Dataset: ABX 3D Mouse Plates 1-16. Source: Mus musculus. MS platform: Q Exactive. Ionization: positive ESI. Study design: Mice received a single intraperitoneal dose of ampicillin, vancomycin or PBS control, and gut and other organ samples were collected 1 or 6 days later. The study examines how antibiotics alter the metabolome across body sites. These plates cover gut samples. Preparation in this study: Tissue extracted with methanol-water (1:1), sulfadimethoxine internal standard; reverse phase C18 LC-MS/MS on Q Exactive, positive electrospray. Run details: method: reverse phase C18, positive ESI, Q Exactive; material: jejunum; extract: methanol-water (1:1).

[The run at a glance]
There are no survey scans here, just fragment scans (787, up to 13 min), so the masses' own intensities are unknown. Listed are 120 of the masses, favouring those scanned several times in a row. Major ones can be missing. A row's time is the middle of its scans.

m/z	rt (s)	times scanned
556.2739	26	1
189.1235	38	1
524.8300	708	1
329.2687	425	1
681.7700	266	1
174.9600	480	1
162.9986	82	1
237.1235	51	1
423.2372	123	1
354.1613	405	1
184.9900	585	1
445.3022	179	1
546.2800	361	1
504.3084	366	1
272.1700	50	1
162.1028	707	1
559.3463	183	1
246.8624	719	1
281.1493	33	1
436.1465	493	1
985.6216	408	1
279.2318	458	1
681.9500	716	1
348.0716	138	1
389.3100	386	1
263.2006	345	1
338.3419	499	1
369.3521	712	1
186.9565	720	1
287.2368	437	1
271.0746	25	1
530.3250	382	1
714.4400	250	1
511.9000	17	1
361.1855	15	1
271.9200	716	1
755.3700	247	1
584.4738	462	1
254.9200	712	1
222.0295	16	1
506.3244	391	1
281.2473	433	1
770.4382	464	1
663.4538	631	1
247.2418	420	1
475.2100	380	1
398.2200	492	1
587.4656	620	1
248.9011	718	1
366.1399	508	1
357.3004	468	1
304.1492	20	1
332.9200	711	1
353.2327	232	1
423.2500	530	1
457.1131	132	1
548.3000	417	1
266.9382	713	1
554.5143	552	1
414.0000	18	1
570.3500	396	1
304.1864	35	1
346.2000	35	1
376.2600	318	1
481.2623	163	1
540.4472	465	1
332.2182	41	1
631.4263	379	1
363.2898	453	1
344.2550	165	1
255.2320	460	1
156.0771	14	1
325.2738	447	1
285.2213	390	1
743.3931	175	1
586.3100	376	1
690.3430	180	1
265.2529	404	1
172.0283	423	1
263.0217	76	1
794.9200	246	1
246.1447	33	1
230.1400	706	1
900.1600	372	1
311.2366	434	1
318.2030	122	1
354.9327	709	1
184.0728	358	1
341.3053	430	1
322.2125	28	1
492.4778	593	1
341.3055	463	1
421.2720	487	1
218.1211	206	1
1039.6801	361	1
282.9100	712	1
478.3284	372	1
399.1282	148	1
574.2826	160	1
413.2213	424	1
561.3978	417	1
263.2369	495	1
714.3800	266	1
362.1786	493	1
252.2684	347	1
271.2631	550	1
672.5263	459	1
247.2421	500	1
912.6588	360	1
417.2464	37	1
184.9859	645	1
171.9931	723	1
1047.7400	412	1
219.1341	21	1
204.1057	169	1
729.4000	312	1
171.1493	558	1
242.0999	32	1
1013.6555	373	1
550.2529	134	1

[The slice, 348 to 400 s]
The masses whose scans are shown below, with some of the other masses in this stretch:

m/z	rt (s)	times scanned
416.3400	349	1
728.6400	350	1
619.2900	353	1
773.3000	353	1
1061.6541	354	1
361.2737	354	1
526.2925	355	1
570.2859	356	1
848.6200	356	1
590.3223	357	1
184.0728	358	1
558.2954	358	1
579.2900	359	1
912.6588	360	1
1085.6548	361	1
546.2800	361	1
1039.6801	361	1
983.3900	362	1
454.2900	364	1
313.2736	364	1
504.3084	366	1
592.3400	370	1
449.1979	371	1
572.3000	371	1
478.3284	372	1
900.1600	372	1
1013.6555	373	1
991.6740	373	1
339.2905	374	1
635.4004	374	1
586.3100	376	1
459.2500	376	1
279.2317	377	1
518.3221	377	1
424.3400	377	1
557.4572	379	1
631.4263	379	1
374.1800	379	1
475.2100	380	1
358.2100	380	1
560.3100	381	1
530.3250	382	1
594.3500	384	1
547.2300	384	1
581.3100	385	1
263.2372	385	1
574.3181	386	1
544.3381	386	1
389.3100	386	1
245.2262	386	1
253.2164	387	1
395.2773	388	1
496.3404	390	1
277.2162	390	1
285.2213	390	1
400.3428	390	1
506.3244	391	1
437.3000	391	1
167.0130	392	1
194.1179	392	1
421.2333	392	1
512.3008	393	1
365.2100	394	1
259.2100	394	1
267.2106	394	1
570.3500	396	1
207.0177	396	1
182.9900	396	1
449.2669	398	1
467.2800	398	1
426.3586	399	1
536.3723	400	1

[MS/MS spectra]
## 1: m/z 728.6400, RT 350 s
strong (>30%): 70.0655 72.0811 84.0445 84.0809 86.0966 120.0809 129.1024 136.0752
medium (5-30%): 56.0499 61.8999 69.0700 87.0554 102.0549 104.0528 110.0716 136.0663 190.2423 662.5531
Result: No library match. No formula scored well. Small ions: 129.1024 C6H13N2O+, 120.0809 C8H10N+, 102.0549 C4H8NO2+, 87.0554 C3H7N2O+, 86.0966 C5H12N+, 84.0809 C5H10N+, 84.0445 C4H6NO+, 72.0811 C4H10N+, 70.0655 C4H8N+, 69.0700 C5H9+, 56.0499 C3H6N+.

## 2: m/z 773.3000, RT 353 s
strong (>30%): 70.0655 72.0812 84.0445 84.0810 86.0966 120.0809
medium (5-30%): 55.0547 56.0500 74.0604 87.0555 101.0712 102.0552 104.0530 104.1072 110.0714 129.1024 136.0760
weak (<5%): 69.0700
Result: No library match. No formula scored well. Small ions: 136.0760 C8H10NO+, 129.1024 C6H13N2O+, 120.0809 C8H10N+, 110.0714 C5H8N3+, 104.1072 C5H14NO+, 102.0552 C4H8NO2+, 101.0712 C4H9N2O+, 87.0555 C3H7N2O+, 86.0966 C5H12N+, 84.0810 C5H10N+, 84.0445 C4H6NO+, 74.0604 C3H8NO+, 72.0812 C4H10N+, 70.0655 C4H8N+, 56.0500 C3H6N+, 55.0547 C4H7+.

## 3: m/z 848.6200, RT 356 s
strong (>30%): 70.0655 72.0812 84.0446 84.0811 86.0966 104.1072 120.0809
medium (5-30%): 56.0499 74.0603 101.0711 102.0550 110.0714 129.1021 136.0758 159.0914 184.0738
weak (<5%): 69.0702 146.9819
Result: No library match. No formula scored well. Small ions: 159.0914 C10H11N2+, 136.0758 C8H10NO+, 120.0809 C8H10N+, 110.0714 C5H8N3+, 104.1072 C5H14NO+, 102.0550 C4H8NO2+, 101.0711 C4H9N2O+, 86.0966 C5H12N+, 84.0811 C5H10N+, 84.0446 C4H6NO+, 74.0603 C3H8NO+, 72.0812 C4H10N+, 70.0655 C4H8N+, 56.0499 C3H6N+.

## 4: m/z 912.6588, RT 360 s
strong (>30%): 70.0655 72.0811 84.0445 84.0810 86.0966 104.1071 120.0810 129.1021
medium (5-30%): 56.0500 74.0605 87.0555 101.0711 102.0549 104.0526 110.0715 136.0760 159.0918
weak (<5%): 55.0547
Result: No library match. No formula scored well. Small ions: 159.0918 C10H11N2+, 136.0760 C8H10NO+, 120.0810 C8H10N+, 110.0715 C5H8N3+, 104.1071 C5H14NO+, 102.0549 C4H8NO2+, 101.0711 C4H9N2O+, 87.0555 C3H7N2O+, 86.0966 C5H12N+, 84.0810 C5H10N+, 84.0445 C4H6NO+, 74.0605 C3H8NO+, 72.0811 C4H10N+, 70.0655 C4H8N+, 56.0500 C3H6N+.

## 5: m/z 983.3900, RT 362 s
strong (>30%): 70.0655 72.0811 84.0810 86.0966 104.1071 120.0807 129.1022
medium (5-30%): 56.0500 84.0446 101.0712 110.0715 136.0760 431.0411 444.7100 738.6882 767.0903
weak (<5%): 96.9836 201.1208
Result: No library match. No formula scored well. Small ions: 136.0760 C8H10NO+, 120.0807 C8H10N+, 110.0715 C5H8N3+, 104.1071 C5H14NO+, 101.0712 C4H9N2O+, 86.0966 C5H12N+, 84.0810 C5H10N+, 84.0446 C4H6NO+, 72.0811 C4H10N+, 70.0655 C4H8N+, 56.0500 C3H6N+.

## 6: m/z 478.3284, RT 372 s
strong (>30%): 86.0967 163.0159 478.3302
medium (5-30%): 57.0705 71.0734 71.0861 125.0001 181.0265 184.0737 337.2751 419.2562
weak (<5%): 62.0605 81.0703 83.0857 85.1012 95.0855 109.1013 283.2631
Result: Likely the lipid LPC 16:0 (C24H50NO7P, [M+H-H2O]+).
Assigned peaks:
- 478.3302: precursor
- 419.2562: C21H40O6P+ (C3H9N lost)
- 337.2751: C21H37O3+
- 184.0737: C5H15NO4P+
- 181.0265: C5H10O5P+
- 163.0159: C5H8O4P+
- 125.0001: C2H6O4P+
- 95.0855: C7H11+
- 86.0967: C5H12N+
- 83.0857: C6H11+
- 81.0703: C6H9+
- 71.0861: C5H11+
- 57.0705: C4H9+

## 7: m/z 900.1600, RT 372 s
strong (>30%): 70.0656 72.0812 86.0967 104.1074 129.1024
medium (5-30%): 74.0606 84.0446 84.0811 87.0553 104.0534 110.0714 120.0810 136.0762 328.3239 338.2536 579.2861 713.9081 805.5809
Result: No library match. No formula scored well. Small ions: 136.0762 C8H10NO+, 129.1024 C6H13N2O+, 120.0810 C8H10N+, 110.0714 C5H8N3+, 104.1074 C5H14NO+, 87.0553 C3H7N2O+, 86.0967 C5H12N+, 84.0811 C5H10N+, 84.0446 C4H6NO+, 74.0606 C3H8NO+, 72.0812 C4H10N+, 70.0656 C4H8N+.

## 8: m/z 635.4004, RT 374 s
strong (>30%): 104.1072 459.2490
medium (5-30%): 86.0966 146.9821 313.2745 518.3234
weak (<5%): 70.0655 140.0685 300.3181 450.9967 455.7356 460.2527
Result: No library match. No formula scored well. Small ions: 104.1072 C5H14NO+, 86.0966 C5H12N+.

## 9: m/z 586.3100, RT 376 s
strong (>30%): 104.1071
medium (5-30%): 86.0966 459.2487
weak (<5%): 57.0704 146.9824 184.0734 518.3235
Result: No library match. No formula scored well. Small ions: 104.1071 C5H14NO+, 86.0966 C5H12N+.

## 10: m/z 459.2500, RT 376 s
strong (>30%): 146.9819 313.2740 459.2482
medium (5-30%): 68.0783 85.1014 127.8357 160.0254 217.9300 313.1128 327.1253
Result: Tentative composition C21H41NaO7P+. A better scan would help confirm this.
Assigned peaks:
- 459.2482: precursor
- 313.2740: C19H37O3+
- 146.9819: C2H5NaO4P+
- 85.1014: C6H13+
Structure candidates for C21H41O7P [M+Na]+, most likely first:
- C=COP(=O)(O)OCC(O)COC(=O)CCCCCCCCCCCCCCC (0.16)
- CCCCCCCCCCCCCCCC(=O)OCC(O)COP1(=O)OCCO1 (in silico) (0.06)
- something else (0.78)

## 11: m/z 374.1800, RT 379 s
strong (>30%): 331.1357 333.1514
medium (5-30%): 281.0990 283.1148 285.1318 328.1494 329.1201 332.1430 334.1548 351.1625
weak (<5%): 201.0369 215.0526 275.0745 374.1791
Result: Reads as metal adduct ion.

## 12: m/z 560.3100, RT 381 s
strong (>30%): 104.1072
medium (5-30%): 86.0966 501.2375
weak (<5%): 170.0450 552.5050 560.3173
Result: Likely the lipid LPC 18:1 (C26H52NO7P, [M+K]+).
Assigned peaks:
- 560.3173: precursor
- 501.2375: C23H43KO7P+ (C3H9N lost)
- 104.1072: C5H14NO+
- 86.0966: C5H12N+

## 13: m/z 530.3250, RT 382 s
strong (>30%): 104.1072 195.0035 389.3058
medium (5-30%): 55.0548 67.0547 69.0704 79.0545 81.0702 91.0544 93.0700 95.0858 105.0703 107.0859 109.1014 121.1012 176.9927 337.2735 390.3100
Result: [M+H]+ of LPE 22:4, C27H48NO7P (rule-based lipid annotation).
Assigned peaks:
- 389.3058: C25H41O3+
- 337.2735: C21H37O3+
- 121.1012: C9H13+
- 109.1014: C8H13+
- 107.0859: C8H11+
- 105.0703: C8H9+
- 95.0858: C7H11+
- 93.0700: C7H9+
- 91.0544: C7H7+
- 81.0702: C6H9+
- 79.0545: C6H7+
- 69.0704: C5H9+
- 67.0547: C5H7+
- 55.0548: C4H7+

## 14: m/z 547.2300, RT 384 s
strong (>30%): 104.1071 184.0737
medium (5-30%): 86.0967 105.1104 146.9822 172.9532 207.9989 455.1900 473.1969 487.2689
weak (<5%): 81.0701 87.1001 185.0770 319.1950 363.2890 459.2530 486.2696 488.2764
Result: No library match. No formula scored well. Small ions: 104.1071 C5H14NO+, 86.0967 C5H12N+.

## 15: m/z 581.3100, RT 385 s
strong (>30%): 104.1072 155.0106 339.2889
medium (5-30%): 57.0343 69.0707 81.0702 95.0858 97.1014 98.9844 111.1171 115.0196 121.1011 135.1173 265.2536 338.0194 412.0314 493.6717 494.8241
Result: Tentatively the lipid LPI 18:1 (C27H51O12P, [M+H-H2O]+).
Assigned peaks:
- 339.2889: C21H39O3+
- 265.2536: C18H33O+
- 155.0106: C3H8O5P+
- 135.1173: C10H15+
- 121.1011: C9H13+
- 111.1171: C8H15+
- 98.9844: H4O4P+
- 97.1014: C7H13+
- 95.0858: C7H11+
- 81.0702: C6H9+
- 69.0707: C5H9+
- 57.0343: C3H5O+

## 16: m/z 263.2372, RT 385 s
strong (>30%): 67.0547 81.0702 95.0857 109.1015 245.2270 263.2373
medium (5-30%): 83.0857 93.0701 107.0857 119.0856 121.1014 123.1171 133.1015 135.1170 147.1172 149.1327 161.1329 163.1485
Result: The ion is C18H31O+.
Assigned peaks:
- 263.2373: precursor
- 245.2270: C18H29+ (H2O lost)
- 163.1485: C12H19+
- 161.1329: C12H17+
- 149.1327: C11H17+
- 147.1172: C11H15+
- 135.1170: C10H15+
- 133.1015: C10H13+
- 123.1171: C9H15+
- 121.1014: C9H13+
- 119.0856: C9H11+
- 109.1015: C8H13+
- 107.0857: C8H11+
- 95.0857: C7H11+
- 93.0701: C7H9+
- 83.0857: C6H11+
- 81.0702: C6H9+
- 67.0547: C5H7+

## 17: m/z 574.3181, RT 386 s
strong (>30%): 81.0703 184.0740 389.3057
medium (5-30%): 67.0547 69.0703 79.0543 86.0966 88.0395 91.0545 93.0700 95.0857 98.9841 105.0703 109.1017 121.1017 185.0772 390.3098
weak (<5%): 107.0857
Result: Tentatively the lipid LPS 22:4 (C28H48NO9P, [M+H]+).
Assigned peaks:
- 389.3057: C25H41O3+
- 184.0740: C5H15NO4P+
- 121.1017: C9H13+
- 109.1017: C8H13+
- 107.0857: C8H11+
- 105.0703: C8H9+
- 98.9841: H4O4P+
- 95.0857: C7H11+
- 93.0700: C7H9+
- 91.0545: C7H7+
- 88.0395: C3H6NO2+
- 86.0966: C5H12N+
- 81.0703: C6H9+
- 79.0543: C6H7+
- 69.0703: C5H9+
- 67.0547: C5H7+

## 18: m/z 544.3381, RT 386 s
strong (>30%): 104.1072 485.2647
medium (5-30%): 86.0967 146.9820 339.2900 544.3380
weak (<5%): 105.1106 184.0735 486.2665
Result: Elutes with scan 12, and together they fit one molecule, C26H52NO7P, as [M+K]+ there and [M+Na]+ here. Lipid LPC 18:1 (C26H52NO7P, [M+Na]+), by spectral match.
Assigned peaks:
- 544.3380: precursor
- 485.2647: C23H43NaO7P+ (C3H9N lost)
- 339.2900: C21H39O3+
- 146.9820: C2H5NaO4P+
- 104.1072: C5H14NO+
- 86.0967: C5H12N+

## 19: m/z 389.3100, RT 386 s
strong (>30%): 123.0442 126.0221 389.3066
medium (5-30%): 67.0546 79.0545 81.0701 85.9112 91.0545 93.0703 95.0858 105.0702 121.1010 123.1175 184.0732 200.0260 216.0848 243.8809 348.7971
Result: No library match. No formula scored well. Small ions: 123.1175 C9H15+, 123.0442 C7H7O2+, 121.1010 C9H13+, 105.0702 C8H9+, 95.0858 C7H11+, 93.0703 C7H9+, 91.0545 C7H7+, 81.0701 C6H9+, 79.0545 C6H7+, 67.0546 C5H7+.

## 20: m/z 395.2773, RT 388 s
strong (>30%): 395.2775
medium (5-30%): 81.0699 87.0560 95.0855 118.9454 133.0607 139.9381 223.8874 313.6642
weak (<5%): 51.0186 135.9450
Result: Tentative composition C21H40NaO5+. This ion alone may not settle the call.

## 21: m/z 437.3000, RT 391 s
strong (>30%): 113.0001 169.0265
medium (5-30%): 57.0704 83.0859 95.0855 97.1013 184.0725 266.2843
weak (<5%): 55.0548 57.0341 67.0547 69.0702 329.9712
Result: Ion C22H46O6P+, likely [M+H]+ of C22H45O6P; structure open.
Assigned peaks:
- 169.0265: C4H10O5P+
- 113.0001: CH6O4P+
- 97.1013: C7H13+
- 95.0855: C7H11+
- 83.0859: C6H11+
- 69.0702: C5H9+
- 67.0547: C5H7+
- 57.0704: C4H9+
- 57.0341: C3H5O+
Structure candidates for C22H45O6P [M+H]+, most likely first:
- CCCCCCCCC=CCCCCCCCCOCC(O)COP(=O)(O)OC (in silico) (0.18)
- something else (0.82)

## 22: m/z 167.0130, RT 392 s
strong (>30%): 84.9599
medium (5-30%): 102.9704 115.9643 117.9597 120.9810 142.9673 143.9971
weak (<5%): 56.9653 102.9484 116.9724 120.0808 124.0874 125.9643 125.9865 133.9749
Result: Reads as inorganic or metal-containing ion.

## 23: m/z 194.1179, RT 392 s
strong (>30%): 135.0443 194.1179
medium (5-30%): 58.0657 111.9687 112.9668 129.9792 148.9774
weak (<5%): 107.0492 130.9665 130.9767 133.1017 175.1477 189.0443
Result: Ion C11H16NO2+, likely [M]+ of C11H16NO2; structure open.
Assigned peaks:
- 194.1179: precursor
- 135.0443: C8H7O2+ (C3H9N lost)
- 133.1017: C10H13+ (CH3NO2 lost)
- 58.0657: C3H8N+
Structure candidates for C11H16NO2 [M]+, most likely first:
- (4-carboxyphenyl)methyl-trimethylazanium, C[N+](C)(C)Cc1ccc(C(=O)O)cc1 (0.51)
- something else (0.49)

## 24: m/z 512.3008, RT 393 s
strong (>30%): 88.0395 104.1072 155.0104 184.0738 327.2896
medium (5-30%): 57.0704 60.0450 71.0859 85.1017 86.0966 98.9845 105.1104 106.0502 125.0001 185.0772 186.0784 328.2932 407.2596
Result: Tentatively the lipid LPS 17:0 (C23H46NO9P, [M+H]+).
Assigned peaks:
- 327.2896: C20H39O3+
- 184.0738: C5H15NO4P+
- 155.0104: C3H8O5P+
- 125.0001: C2H6O4P+
- 106.0502: C3H8NO3+
- 104.1072: C5H14NO+
- 98.9845: H4O4P+
- 88.0395: C3H6NO2+
- 86.0966: C5H12N+
- 85.1017: C6H13+
- 71.0859: C5H11+
- 60.0450: C2H6NO+
- 57.0704: C4H9+

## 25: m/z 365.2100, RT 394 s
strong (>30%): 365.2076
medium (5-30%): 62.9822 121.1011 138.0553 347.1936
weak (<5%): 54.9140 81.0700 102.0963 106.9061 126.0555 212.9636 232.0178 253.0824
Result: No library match. No formula scored well. Small ions: 138.0553 C7H8NO2+, 126.0555 C6H8NO2+, 121.1011 C9H13+, 81.0700 C6H9+.

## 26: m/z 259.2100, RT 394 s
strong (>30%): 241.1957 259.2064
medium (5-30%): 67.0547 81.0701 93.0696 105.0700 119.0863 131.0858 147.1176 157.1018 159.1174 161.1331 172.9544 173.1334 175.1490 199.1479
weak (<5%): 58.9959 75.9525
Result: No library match. No formula scored well.

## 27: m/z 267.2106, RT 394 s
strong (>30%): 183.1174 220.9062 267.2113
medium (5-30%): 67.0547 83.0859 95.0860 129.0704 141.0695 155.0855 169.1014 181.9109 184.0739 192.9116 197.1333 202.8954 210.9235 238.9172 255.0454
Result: The ion is C20H27+. A better scan would help confirm this.

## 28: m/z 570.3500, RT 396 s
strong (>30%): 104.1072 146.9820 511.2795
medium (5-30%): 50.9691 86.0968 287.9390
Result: Tentatively the lipid LPC 20:2 (C28H54NO7P, [M+Na]+).
Assigned peaks:
- 511.2795: C25H45NaO7P+ (C3H9N lost)
- 146.9820: C2H5NaO4P+
- 104.1072: C5H14NO+
- 86.0968: C5H12N+

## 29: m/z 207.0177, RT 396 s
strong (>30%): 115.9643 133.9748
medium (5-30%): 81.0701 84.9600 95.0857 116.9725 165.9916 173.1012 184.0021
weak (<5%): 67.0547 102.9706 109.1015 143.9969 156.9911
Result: Reads as inorganic or metal-containing ion.

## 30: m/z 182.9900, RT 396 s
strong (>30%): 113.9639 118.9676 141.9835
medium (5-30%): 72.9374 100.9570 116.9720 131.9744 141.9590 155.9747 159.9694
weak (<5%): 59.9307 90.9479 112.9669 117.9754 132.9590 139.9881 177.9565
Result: Reads as inorganic or metal-containing ion.

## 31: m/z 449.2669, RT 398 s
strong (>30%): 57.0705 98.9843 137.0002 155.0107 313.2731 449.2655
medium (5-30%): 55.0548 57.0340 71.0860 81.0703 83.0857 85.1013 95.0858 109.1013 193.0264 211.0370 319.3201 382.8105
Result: Ion C22H42O7P+, likely [M+H]+ of C22H41O7P; structure open. This ion alone may not settle the call.
Assigned peaks:
- 449.2655: precursor
- 313.2731: C19H37O3+
- 211.0370: C6H12O6P+
- 193.0264: C6H10O5P+
- 155.0107: C3H8O5P+
- 137.0002: C3H6O4P+
- 109.1013: C8H13+
- 98.9843: H4O4P+
- 95.0858: C7H11+
- 85.1013: C6H13+
- 83.0857: C6H11+
- 81.0703: C6H9+
- 71.0860: C5H11+
- 57.0705: C4H9+
- 57.0340: C3H5O+
- 55.0548: C4H7+

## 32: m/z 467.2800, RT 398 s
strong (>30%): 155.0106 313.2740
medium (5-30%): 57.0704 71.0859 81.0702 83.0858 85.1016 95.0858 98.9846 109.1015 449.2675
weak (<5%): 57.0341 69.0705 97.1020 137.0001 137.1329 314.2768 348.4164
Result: Tentative composition C22H44O8P+.
Assigned peaks:
- 449.2675: C22H42O7P+ (H2O lost)
- 313.2740: C19H37O3+
- 155.0106: C3H8O5P+
- 109.1015: C8H13+
- 98.9846: H4O4P+
- 95.0858: C7H11+
- 85.1016: C6H13+
- 83.0858: C6H11+
- 81.0702: C6H9+
- 71.0859: C5H11+
- 57.0704: C4H9+
- 57.0341: C3H5O+

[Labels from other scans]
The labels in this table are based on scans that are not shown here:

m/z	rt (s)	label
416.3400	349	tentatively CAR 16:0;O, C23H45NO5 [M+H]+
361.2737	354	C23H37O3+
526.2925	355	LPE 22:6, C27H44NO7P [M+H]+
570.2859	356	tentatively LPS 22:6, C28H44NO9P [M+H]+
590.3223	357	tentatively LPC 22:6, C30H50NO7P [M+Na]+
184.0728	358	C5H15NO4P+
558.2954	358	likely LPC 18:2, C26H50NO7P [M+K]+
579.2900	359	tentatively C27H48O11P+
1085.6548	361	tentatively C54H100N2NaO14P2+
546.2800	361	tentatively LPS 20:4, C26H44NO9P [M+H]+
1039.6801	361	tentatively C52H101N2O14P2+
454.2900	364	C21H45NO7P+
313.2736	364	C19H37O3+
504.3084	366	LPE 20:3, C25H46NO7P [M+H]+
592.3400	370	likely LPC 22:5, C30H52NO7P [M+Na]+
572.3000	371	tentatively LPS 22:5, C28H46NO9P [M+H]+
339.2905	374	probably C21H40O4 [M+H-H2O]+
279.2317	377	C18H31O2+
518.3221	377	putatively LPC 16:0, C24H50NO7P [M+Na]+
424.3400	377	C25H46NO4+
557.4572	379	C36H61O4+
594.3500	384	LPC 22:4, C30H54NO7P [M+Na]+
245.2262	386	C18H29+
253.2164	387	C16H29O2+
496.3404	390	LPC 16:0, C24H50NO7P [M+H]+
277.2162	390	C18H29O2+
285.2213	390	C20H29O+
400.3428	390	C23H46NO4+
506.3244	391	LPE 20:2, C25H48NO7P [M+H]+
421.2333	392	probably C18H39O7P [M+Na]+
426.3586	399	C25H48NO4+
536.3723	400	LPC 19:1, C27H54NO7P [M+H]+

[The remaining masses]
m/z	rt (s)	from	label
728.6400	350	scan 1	unknown
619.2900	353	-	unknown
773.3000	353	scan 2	unknown
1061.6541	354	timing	probably [2M+Na]+ of the molecule that gives 558.2954 (likely LPC 18:2)
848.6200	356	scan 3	unknown
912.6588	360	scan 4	unknown
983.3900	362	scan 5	unknown
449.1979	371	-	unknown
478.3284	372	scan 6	likely LPC 16:0, C24H50NO7P [M+H-H2O]+
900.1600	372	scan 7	unknown
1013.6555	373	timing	probably [2M+Na]+ of the molecule that gives 518.3221 (putatively LPC 16:0)
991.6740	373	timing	probably [2M+H]+ of the molecule that gives 518.3221 (putatively LPC 16:0)
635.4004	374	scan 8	unknown
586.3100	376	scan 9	unknown
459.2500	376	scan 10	tentatively C21H41NaO7P+
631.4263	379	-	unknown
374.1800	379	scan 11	probably a metal adduct ion
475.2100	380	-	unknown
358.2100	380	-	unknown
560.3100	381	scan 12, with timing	probably [M+K]+ of the molecule that gives 544.3381 (putatively LPC 18:1)
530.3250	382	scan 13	LPE 22:4, C27H48NO7P [M+H]+
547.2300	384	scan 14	unknown
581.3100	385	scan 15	tentatively LPI 18:1, C27H51O12P [M+H-H2O]+
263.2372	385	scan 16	C18H31O+
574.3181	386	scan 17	tentatively LPS 22:4, C28H48NO9P [M+H]+
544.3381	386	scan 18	putatively LPC 18:1, C26H52NO7P [M+Na]+
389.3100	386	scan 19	unknown
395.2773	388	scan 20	tentatively C21H40NaO5+
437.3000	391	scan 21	probably C22H45O6P [M+H]+
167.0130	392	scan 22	probably an inorganic or metal-containing ion
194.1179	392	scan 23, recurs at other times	probably C11H16NO2 [M]+ (perhaps background, or a peak's tail)
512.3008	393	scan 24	tentatively LPS 17:0, C23H46NO9P [M+H]+
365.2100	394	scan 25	unknown
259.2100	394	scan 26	unknown
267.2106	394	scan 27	probably C20H27+
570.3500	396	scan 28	tentatively LPC 20:2, C28H54NO7P [M+Na]+
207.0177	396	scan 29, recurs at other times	probably an inorganic or metal-containing ion (perhaps background, or a peak's tail)
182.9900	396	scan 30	probably an inorganic or metal-containing ion
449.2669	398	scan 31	probably C22H41O7P [M+H]+
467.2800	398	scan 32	tentatively C22H44O8P+

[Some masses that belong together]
- At 358 s, 2 masses probably come from one molecule, likely LPC 18:2 (C26H50NO7P): 558.2954 [M+K]+ and 1061.6541 [2M+Na]+.
- At 377 s, 3 masses probably come from one molecule, putatively LPC 16:0 (C24H50NO7P): 518.3221 [M+Na]+, 991.6740 [2M+H]+ and 1013.6555 [2M+Na]+.
- At 386 s, 2 masses probably come from one molecule, putatively LPC 18:1 (C26H52NO7P): 544.3381 [M+Na]+ and 560.3100 [M+K]+.